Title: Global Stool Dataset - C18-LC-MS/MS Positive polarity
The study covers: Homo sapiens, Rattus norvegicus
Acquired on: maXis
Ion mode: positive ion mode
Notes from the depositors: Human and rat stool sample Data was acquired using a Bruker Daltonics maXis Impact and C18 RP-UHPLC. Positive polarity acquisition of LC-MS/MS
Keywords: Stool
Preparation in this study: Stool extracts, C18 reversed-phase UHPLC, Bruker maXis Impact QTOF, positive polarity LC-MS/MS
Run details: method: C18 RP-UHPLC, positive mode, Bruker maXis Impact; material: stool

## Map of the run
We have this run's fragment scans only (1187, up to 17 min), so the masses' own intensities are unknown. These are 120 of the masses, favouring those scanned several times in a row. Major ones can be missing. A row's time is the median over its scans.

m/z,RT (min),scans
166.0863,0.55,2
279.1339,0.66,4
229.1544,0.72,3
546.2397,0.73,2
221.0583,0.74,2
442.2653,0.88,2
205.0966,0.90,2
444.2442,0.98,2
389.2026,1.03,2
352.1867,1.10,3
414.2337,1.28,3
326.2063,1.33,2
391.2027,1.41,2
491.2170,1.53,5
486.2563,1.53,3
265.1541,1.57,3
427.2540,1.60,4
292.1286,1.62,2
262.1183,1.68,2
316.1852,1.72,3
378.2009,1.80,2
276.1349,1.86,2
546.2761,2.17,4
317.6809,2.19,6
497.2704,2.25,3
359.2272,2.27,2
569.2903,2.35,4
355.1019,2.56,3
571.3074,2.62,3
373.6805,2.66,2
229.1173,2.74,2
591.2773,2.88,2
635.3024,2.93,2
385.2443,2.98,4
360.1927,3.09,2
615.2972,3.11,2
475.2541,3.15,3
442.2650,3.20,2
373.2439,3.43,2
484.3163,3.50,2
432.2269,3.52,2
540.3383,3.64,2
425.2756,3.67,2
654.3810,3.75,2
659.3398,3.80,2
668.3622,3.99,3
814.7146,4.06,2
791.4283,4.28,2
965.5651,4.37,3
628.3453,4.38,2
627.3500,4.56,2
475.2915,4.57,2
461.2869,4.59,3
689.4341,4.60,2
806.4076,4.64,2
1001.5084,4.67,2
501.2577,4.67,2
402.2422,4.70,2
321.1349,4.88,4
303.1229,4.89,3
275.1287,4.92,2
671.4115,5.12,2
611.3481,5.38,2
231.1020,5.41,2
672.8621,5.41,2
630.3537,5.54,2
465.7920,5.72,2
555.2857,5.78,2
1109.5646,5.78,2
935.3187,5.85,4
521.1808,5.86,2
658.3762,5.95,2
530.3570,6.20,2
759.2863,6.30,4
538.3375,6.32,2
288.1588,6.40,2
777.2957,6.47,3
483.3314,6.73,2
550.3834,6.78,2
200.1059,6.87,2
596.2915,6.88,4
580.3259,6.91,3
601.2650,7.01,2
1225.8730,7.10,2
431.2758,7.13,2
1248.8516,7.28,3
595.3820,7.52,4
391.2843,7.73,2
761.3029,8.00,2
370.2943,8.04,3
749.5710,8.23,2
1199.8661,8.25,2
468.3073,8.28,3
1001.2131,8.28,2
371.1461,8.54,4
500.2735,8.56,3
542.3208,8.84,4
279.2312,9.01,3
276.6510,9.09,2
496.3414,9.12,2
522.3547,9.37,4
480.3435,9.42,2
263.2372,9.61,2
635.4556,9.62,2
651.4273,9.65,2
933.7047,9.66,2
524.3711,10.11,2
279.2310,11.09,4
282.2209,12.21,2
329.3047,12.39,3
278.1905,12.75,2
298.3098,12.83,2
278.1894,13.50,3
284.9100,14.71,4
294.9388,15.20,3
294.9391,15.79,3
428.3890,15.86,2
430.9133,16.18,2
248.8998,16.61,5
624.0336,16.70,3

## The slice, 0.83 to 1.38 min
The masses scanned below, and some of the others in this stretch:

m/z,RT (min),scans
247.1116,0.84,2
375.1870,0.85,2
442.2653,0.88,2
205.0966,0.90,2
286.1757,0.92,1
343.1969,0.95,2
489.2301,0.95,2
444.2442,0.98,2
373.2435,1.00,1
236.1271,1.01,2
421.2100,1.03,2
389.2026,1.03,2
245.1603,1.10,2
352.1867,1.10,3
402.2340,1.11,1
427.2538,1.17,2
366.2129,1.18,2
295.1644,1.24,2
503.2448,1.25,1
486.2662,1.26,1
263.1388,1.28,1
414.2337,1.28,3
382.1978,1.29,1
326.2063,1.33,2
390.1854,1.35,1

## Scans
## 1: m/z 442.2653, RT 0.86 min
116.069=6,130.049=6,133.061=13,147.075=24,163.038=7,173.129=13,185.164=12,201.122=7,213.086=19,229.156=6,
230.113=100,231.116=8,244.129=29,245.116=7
C20H36N5O6+; most likely C20H35N5O6 as [M+H]+. No structure assigned. Confidence 0.89.
Annotated peaks:
m/z 116.069 C5H10NO2+
m/z 130.049 C5H8NO3+
m/z 133.061 C4H9N2O3+
m/z 163.038 C9H7O3+
m/z 173.129 C8H17N2O2+
m/z 185.164 C10H21N2O+
m/z 201.122 C9H17N2O3+
m/z 213.086 C9H13N2O4+
m/z 230.113 C9H16N3O4+
m/z 244.129 C10H18N3O4+
Possible structures for C20H35N5O6 [M+H]+ (probability):
CCC(C)C(N)C(=O)NC(C(=O)N1CCCC1C(=O)NC(CC(N)=O)C(=O)O)C(C)C (in silico): 8%
CC(C)CC(N)C(=O)NC(C(=O)N1CCCC1C(=O)NC(CC(N)=O)C(=O)O)C(C)C (in silico): 4%
something else: 88%

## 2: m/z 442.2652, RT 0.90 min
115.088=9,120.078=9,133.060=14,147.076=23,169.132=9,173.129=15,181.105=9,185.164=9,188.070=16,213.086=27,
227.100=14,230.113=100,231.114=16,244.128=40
C20H36N5O6+; most likely C20H35N5O6 as [M+H]+. No structure assigned. This scan alone may not settle the call. Confidence 0.91.
Annotated peaks:
m/z 133.060 C4H9N2O3+
m/z 147.076 C5H11N2O3+
m/z 169.132 C9H17N2O+
m/z 185.164 C10H21N2O+
m/z 188.070 C11H10NO2+
m/z 213.086 C9H13N2O4+
m/z 227.100 C8H13N5O3+•
m/z 230.113 C9H16N3O4+
m/z 244.128 C10H18N3O4+
Possible structures for C20H35N5O6 [M+H]+ (probability):
CCC(C)C(N)C(=O)NC(C(=O)N1CCCC1C(=O)NC(CC(N)=O)C(=O)O)C(C)C (in silico): 7%
CC(C)CC(N)C(=O)NC(C(=O)N1CCCC1C(=O)NC(CC(N)=O)C(=O)O)C(C)C (in silico): 3%
something else: 90%

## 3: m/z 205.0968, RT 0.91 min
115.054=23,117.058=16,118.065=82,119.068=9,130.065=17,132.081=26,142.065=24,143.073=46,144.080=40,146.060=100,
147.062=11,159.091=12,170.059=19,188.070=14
Putatively Tryptophan (C11H12N2O2, [M+H]+): NC(Cc1c[nH]c2ccccc12)C(=O)O. Class: Organoheterocyclic compounds > Indoles and derivatives.
Annotated peaks:
m/z 115.054 C9H7+ (loss of C2H6N2O2)
m/z 118.065 C8H8N+ (piece *c1c[nH]c2ccccc12)
m/z 130.065 C9H8N+ indolylmethyl (quinolinium)
m/z 132.081 C9H10N+ (piece *Cc1c[nH]c2ccccc12)
m/z 142.065 C10H8N+ (loss of CH5NO2)
m/z 143.073 C10H9N+•
m/z 144.080 C10H10N+ (loss of CH3NO2)
m/z 146.060 C9H8NO+ (loss of C2H5NO)
m/z 159.091 C10H11N2+ tryptophan immonium
m/z 170.059 C11H8NO+ (loss of H2O + NH3)
m/z 188.070 C11H10NO2+ (loss of NH3)

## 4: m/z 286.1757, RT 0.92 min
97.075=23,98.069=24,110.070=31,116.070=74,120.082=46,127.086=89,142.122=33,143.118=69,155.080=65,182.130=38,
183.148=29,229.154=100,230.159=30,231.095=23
Ion formula probably C13H24N3O4+. Confidence 0.54.
Annotated peaks:
m/z 97.075 C5H9N2+
m/z 116.070 C5H10NO2+
m/z 127.086 C6H11N2O+
m/z 142.122 C8H16NO+
m/z 143.118 C7H15N2O+
m/z 183.148 C10H19N2O+
m/z 229.154 C11H21N2O3+ (loss of C2H3NO)
Possible structures for C13H23N3O4 [M+H]+ (probability):
Gly-Pro-Leu, CC(C)CC(NC(=O)C1CCCN1C(=O)CN)C(=O)O: 15%
CC(C)CC(N)C(=O)NCC(=O)N1CCCC1C(=O)O: 7%
Gly-Pro-Ile, CCC(C)C(NC(=O)C1CCCN1C(=O)CN)C(=O)O: 5%
something else: 73%

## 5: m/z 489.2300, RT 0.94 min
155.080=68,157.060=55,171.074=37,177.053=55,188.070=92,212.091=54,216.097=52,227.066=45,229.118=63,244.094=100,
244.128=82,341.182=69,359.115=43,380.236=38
Fragments with one fitting formula: 157.060 C6H9N2O3+. No formula scored well. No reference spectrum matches.

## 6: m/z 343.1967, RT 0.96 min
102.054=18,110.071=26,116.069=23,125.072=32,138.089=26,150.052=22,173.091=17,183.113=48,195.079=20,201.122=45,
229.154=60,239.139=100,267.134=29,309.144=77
Formula candidates: C15H27N4O5+, score 0.77. Top candidate: [M+H]+ of C15H26N4O5. Assuming C15H27N4O5+: fragments: 267.134 C13H19N2O4+, 239.139 C12H19N2O3+, 229.154 C11H21N2O3+, 201.122 C9H17N2O3+, 183.113 C9H15N2O2+, 173.091 C7H13N2O3+, 125.072 C6H9N2O+, 110.071 C5H8N3+, 102.054 C4H8NO2+. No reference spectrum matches.

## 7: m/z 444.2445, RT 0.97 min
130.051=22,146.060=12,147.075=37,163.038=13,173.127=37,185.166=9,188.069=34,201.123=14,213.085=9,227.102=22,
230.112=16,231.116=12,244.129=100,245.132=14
Fragments with one fitting formula: 147.075 C5H11N2O3+. No formula scored well. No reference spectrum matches.

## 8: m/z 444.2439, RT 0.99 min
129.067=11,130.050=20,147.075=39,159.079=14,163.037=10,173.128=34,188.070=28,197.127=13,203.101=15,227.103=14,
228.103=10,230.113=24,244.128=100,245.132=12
Fragments with one fitting formula: 130.050 C5H8NO3+. No formula scored well. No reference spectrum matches.

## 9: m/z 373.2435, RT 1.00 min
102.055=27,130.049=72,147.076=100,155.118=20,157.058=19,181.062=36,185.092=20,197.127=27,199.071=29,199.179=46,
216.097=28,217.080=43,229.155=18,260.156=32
Fragments with one fitting formula: 102.055 C4H8NO2+. No formula scored well. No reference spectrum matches.

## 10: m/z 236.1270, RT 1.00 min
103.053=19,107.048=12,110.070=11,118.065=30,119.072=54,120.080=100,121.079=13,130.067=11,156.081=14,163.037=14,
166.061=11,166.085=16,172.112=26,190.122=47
C13H18NO3+; most likely C13H17NO3 as [M+H]+. No structure assigned. Confidence 0.95. Likely class: Carboxylic acids and derivatives.
Annotated peaks:
m/z 103.053 C8H7+
m/z 107.048 C7H7O+
m/z 118.065 C8H8N+
m/z 119.072 C8H9N+•
m/z 120.080 C8H10N+
m/z 156.081 C11H10N+
m/z 163.037 C9H7O3+ (loss of C4H11N)
m/z 166.061 C9H10O3+•
m/z 166.085 C9H12NO2+ (loss of C4H6O)
m/z 172.112 C12H14N+ (loss of CH2O2 + H2O)
m/z 190.122 C12H16NO+ (loss of CH2O2)
Possible structures for C13H17NO3 [M+H]+ (probability):
CC(=O)C(C)NC(Cc1ccccc1)C(=O)O (in silico): 10%
O=C(O)C(Cc1ccccc1)NCC=CCO (in silico): 5%
something else: 85%

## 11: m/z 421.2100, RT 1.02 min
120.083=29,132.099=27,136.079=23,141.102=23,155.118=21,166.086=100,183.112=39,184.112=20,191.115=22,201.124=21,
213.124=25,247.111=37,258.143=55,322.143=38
No formula scored well. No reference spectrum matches.

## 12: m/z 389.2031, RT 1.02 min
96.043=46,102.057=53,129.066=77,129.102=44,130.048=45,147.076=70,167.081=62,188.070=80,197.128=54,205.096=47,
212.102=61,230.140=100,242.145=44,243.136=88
C16H29N4O7+; most likely C16H28N4O7 as [M+H]+. No structure assigned. This scan alone may not settle the call. Confidence 0.80.
Annotated peaks:
m/z 129.066 C5H9N2O2+
m/z 129.102 C6H13N2O+
m/z 147.076 C5H11N2O3+
m/z 167.081 C8H11N2O2+
m/z 188.070 C11H10NO2+
m/z 197.128 C10H17N2O2+
m/z 205.096 C11H13N2O2+
m/z 212.102 C9H14N3O3+
m/z 230.140 C14H18N2O+•
m/z 243.136 C14H17N3O+•

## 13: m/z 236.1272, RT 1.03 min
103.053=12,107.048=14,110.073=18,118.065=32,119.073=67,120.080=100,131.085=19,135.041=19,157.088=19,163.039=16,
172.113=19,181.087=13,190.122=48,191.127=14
C13H18NO3+; most likely C13H17NO3 as [M+H]+. No structure assigned. Confidence 0.99.
Annotated peaks:
m/z 103.053 C8H7+
m/z 118.065 C8H8N+
m/z 119.073 C8H9N+•
m/z 120.080 C8H10N+
m/z 131.085 C10H11+
m/z 157.088 C11H11N+•
m/z 163.039 C9H7O3+ (loss of C4H11N)
m/z 181.087 C10H13O3+ (loss of C3H5N)
m/z 190.122 C12H16NO+ (loss of CH2O2)
Possible structures for C13H17NO3 [M+H]+ (probability):
CC(=O)C(C)NC(Cc1ccccc1)C(=O)O (in silico): 14%
something else: 86%

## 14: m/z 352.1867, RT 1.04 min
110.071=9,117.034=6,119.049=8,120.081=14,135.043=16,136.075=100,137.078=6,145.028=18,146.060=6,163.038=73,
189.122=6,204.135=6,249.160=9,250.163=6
Ion formula probably C17H26N3O5+. Confidence 0.59.
Annotated peaks:
m/z 110.071 C5H8N3+
m/z 117.034 C8H5O+
m/z 119.049 C8H7O+
m/z 120.081 C8H10N+
m/z 135.043 C8H7O2+
m/z 136.075 C8H10NO+
m/z 145.028 C9H5O2+
m/z 146.060 C9H8NO+
m/z 163.038 C9H7O3+
m/z 189.122 C8H17N2O3+
m/z 249.160 C14H21N2O2+
Possible structures for C17H25N3O5 [M+H]+ (probability):
Tyr-Leu-Gly, CC(C)CC(NC(=O)C(N)Cc1ccc(O)cc1)C(=O)NCC(=O)O: 23%
Tyr-Ala-Val, CC(NC(=O)C(N)Cc1ccc(O)cc1)C(=O)NC(C(=O)O)C(C)C: 7%
Tyr-Ile-Gly, CCC(C)C(NC(=O)C(N)Cc1ccc(O)cc1)C(=O)NCC(=O)O: 6%
Tyr-Val-Ala, CC(NC(=O)C(NC(=O)C(N)Cc1ccc(O)cc1)C(C)C)C(=O)O: 3%
Ala-Tyr-Val, CC(N)C(=O)NC(Cc1ccc(O)cc1)C(=O)NC(C(=O)O)C(C)C: 3%
something else: 58%

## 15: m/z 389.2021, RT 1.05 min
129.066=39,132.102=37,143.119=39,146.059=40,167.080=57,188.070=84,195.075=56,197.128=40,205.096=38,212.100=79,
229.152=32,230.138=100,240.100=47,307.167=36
C16H29N4O7+; most likely C16H28N4O7 as [M+H]+. No structure assigned. This scan alone may not settle the call. Confidence 0.78.
Annotated peaks:
m/z 129.066 C5H9N2O2+
m/z 132.102 C6H14NO2+
m/z 146.059 C9H8NO+
m/z 167.080 C8H11N2O2+
m/z 188.070 C11H10NO2+
m/z 195.075 C9H11N2O3+
m/z 197.128 C10H17N2O2+
m/z 205.096 C11H13N2O2+
m/z 230.138 C11H20NO4+

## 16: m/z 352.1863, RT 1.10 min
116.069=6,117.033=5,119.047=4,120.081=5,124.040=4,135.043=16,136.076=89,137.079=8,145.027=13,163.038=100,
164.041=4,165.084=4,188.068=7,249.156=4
Fragments with one fitting formula: 136.076 C8H10NO+, 120.081 C8H10N+, 116.069 C5H10NO2+. Possible markers: 136.076 (tyrosine immonium). Formula candidates: C17H26N3O5+, score 0.35. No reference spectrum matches.

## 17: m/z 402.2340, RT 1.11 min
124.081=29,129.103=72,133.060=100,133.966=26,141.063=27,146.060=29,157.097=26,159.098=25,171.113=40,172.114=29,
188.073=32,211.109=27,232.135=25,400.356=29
Fragments with one fitting formula: 129.103 C6H13N2O+. No formula scored well. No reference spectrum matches.

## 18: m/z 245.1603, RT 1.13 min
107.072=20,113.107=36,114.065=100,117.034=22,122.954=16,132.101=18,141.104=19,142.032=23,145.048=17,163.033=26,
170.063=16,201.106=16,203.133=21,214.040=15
Fragments with one fitting formula: 114.065 C4H8N3O+, 113.107 C6H13N2+. No formula scored well. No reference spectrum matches.

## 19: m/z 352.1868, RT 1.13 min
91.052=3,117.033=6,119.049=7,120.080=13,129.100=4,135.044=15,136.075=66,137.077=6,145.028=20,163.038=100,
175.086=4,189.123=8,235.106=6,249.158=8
Fragments with one fitting formula: 120.080 C8H10N+. Formula candidates: C17H26N3O5+, score 0.30. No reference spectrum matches.

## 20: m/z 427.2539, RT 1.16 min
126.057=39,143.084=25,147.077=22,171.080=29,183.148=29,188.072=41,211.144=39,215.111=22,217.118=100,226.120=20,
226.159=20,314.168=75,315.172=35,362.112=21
Ion formula probably C20H35N4O6+. Confidence 0.59.
Annotated peaks:
m/z 147.077 C5H11N2O3+
m/z 171.080 C12H11O+
m/z 183.148 C10H19N2O+
m/z 211.144 C11H19N2O2+
m/z 217.118 C9H17N2O4+
m/z 226.159 C16H20N+
m/z 314.168 C14H24N3O5+
Possible structures for C20H34N4O6 [M+H]+ (probability):
CC(C)CC(N)C(=O)N1CCCC1C(=O)N1CCCC1C(=O)NC(C(=O)O)C(C)O (in silico): 6%
CCC(C)C(N)C(=O)N1CCCC1C(=O)N1CCCC1C(=O)NC(C(=O)O)C(C)O (in silico): 5%
something else: 89%

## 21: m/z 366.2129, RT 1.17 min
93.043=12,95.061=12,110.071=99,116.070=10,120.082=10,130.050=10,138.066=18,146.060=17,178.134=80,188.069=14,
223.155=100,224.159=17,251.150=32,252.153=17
Tentatively CC(C)CC(NC(=O)C(N)Cc1cnc[nH]1)C(=O)N1CCCC1C(=O)O or a related isomer (C17H27N5O4, [M+H]+). Confidence 0.52. Likely class: Carboxylic acids and derivatives.
Annotated peaks:
m/z 95.061 C5H7N2+
m/z 110.071 C5H8N3+
m/z 116.070 C5H10NO2+
m/z 130.050 C5H8NO3+
m/z 138.066 C6H8N3O+
m/z 146.060 C9H8NO+
m/z 178.134 C10H16N3+
m/z 188.069 C11H10NO2+
m/z 223.155 C11H19N4O+
m/z 251.150 C12H19N4O2+
Possible structures for C17H27N5O4 [M+H]+ (probability):
CC(C)CC(NC(=O)C(N)Cc1cnc[nH]1)C(=O)N1CCCC1C(=O)O: 25%
CCC(C)C(NC(=O)C(N)Cc1cnc[nH]1)C(=O)N1CCCC1C(=O)O: 16%
something else: 59%

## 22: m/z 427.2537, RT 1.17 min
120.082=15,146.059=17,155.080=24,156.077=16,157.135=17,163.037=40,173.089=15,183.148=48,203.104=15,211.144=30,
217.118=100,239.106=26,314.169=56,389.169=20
C20H35N4O6+; most likely C20H34N4O6 as [M+H]+. No structure assigned. This scan alone may not settle the call. Confidence 0.74.
Annotated peaks:
m/z 155.080 C7H11N2O2+
m/z 156.077 C6H10N3O2+
m/z 163.037 C7H5N3O2+•
m/z 183.148 C10H19N2O+
m/z 203.104 C8H15N2O4+
m/z 211.144 C11H19N2O2+
m/z 217.118 C9H17N2O4+
m/z 314.169 C14H24N3O5+
Possible structures for C20H34N4O6 [M+H]+ (probability):
CCC(C)C(N)C(=O)N1CCCC1C(=O)N1CCCC1C(=O)NC(C(=O)O)C(C)O (in silico): 7%
CC(C)CC(N)C(=O)N1CCCC1C(=O)N1CCCC1C(=O)NC(C(=O)O)C(C)O (in silico): 4%
something else: 89%

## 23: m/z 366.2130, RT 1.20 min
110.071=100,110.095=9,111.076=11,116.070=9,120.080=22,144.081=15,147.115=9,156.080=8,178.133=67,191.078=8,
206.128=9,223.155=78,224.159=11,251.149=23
Tentatively CC(C)CC(NC(=O)C(N)Cc1cnc[nH]1)C(=O)N1CCCC1C(=O)O or a related isomer (C17H27N5O4, [M+H]+). Confidence 0.52. Likely class: Carboxylic acids and derivatives.
Annotated peaks:
m/z 110.071 C5H8N3+
m/z 116.070 C5H10NO2+
m/z 120.080 C8H10N+
m/z 144.081 C10H10N+
m/z 156.080 C11H10N+
m/z 178.133 C10H16N3+
m/z 191.078 C5H11N4O4+
m/z 206.128 C11H16N3O+
m/z 223.155 C11H19N4O+
m/z 251.149 C12H19N4O2+
Possible structures for C17H27N5O4 [M+H]+ (probability):
CC(C)CC(NC(=O)C(N)Cc1cnc[nH]1)C(=O)N1CCCC1C(=O)O: 25%
CCC(C)C(NC(=O)C(N)Cc1cnc[nH]1)C(=O)N1CCCC1C(=O)O: 16%
something else: 59%

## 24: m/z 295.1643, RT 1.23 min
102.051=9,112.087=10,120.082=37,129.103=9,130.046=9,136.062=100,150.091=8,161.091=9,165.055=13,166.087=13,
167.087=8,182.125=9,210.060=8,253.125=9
C15H23N2O4+; most likely C15H22N2O4 as [M+H]+. No structure assigned. This scan alone may not settle the call. Confidence 0.71.
Annotated peaks:
m/z 129.103 C6H13N2O+
m/z 136.062 C7H8N2O+•
m/z 150.091 C9H12NO+
m/z 161.091 C6H13N2O3+
m/z 166.087 C9H12NO2+

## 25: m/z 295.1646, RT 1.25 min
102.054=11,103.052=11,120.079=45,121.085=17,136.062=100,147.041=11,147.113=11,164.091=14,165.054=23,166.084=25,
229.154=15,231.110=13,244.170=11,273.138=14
Ion formula probably C15H23N2O4+. This scan alone may not settle the call.

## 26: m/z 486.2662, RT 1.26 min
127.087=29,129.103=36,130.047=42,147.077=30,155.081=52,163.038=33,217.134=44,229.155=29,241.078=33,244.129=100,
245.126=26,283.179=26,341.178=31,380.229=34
Fragments with one fitting formula: 129.103 C6H13N2O+, 127.087 C6H11N2O+. No formula scored well. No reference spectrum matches.

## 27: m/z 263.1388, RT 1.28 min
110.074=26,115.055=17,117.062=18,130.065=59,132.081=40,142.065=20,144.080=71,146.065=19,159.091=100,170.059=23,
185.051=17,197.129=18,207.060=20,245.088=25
Ion formula probably C14H19N2O3+.

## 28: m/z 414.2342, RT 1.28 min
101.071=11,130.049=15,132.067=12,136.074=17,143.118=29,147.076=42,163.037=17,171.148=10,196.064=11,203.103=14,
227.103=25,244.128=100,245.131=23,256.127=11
Ion formula probably C18H32N5O6+. Confidence 0.54.
Annotated peaks:
m/z 101.071 C4H9N2O+
m/z 130.049 C5H8NO3+
m/z 132.067 C8H8N2+•
m/z 136.074 C6H8N4+•
m/z 143.118 C7H15N2O+
m/z 147.076 C5H11N2O3+
m/z 171.148 C9H19N2O+
m/z 196.064 C12H8N2O+•
m/z 203.103 C8H15N2O4+
m/z 227.103 C10H15N2O4+
m/z 244.128 C10H18N3O4+
m/z 256.127 C11H18N3O4+

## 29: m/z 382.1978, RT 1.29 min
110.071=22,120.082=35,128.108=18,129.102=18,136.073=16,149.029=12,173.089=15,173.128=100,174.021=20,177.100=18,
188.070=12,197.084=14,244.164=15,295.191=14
Fragments with one fitting formula: 128.108 C7H14NO+, 110.071 C5H8N3+. Possible markers: 110.071 (histidine immonium). No formula scored well. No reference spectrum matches.

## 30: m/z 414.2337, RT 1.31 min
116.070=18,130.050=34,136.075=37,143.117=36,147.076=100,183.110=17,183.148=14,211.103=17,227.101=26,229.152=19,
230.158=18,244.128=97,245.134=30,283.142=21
Fragments with one fitting formula: 130.050 C5H8NO3+, 116.070 C5H10NO2+. No formula scored well. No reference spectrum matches.

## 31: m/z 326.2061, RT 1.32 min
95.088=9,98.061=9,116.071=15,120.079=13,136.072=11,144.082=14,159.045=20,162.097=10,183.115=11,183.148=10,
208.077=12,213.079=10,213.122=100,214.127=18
Ion formula probably C16H28N3O4+. Confidence 0.59.
Annotated peaks:
m/z 116.071 C5H10NO2+
m/z 120.079 C8H10N+
m/z 183.148 C10H19N2O+
m/z 213.122 C10H17N2O3+
Possible structures for C16H27N3O4 [M+H]+ (probability):
Ile-Pro-Pro, CCC(C)C(N)C(=O)N1CCCC1C(=O)N1CCCC1C(=O)O: 23%
Leu-Pro-Pro, CC(C)CC(N)C(=O)N1CCCC1C(=O)N1CCCC1C(=O)O: 5%
something else: 72%

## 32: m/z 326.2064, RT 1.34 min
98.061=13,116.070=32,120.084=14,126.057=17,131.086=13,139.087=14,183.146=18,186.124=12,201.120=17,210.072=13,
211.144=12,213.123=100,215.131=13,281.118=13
Ion formula probably C16H28N3O4+. Confidence 0.59.
Annotated peaks:
m/z 116.070 C5H10NO2+
m/z 131.086 C10H11+
m/z 139.087 C7H11N2O+
m/z 186.124 C8H16N3O2+
m/z 211.144 C11H19N2O2+
m/z 213.123 C10H17N2O3+
m/z 215.131 C14H17NO+•
Possible structures for C16H27N3O4 [M+H]+ (probability):
Ile-Pro-Pro, CCC(C)C(N)C(=O)N1CCCC1C(=O)N1CCCC1C(=O)O: 39%
Leu-Pro-Pro, CC(C)CC(N)C(=O)N1CCCC1C(=O)N1CCCC1C(=O)O: 11%
something else: 50%

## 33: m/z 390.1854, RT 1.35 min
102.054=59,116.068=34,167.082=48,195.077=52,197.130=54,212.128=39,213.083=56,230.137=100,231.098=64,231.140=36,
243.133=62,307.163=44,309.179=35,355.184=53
Fragments with one fitting formula: 102.054 C4H8NO2+. No formula scored well. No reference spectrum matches.

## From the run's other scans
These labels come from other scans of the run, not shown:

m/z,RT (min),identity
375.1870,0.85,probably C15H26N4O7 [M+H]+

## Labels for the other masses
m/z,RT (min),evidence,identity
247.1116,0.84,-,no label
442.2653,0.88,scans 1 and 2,probably C20H35N5O6 [M+H]+
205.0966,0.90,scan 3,"putatively Tryptophan, C11H12N2O2 [M+H]+"
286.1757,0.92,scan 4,tentatively C13H24N3O4+
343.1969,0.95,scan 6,no label
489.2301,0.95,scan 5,no label
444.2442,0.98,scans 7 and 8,no label
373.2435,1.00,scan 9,no label
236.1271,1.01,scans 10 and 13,probably C13H17NO3 [M+H]+
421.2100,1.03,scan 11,no label
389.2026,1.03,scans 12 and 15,probably C16H28N4O7 [M+H]+
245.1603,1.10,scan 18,no label
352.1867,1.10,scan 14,tentatively C17H26N3O5+
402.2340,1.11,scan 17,no label
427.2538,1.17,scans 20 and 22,probably C20H34N4O6 [M+H]+
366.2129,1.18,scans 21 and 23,"tentatively CC(C)CC(NC(=O)C(N)Cc1cnc[nH]1)C(=O)N1CCCC1C(=O)O or an isomer, C17H27N5O4 [M+H]+"
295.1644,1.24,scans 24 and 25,probably C15H22N2O4 [M+H]+
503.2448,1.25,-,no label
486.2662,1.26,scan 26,no label
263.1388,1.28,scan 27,tentatively C14H19N2O3+
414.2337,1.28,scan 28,tentatively C18H32N5O6+
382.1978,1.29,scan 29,no label
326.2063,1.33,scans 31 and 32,tentatively C16H28N3O4+
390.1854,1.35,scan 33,no label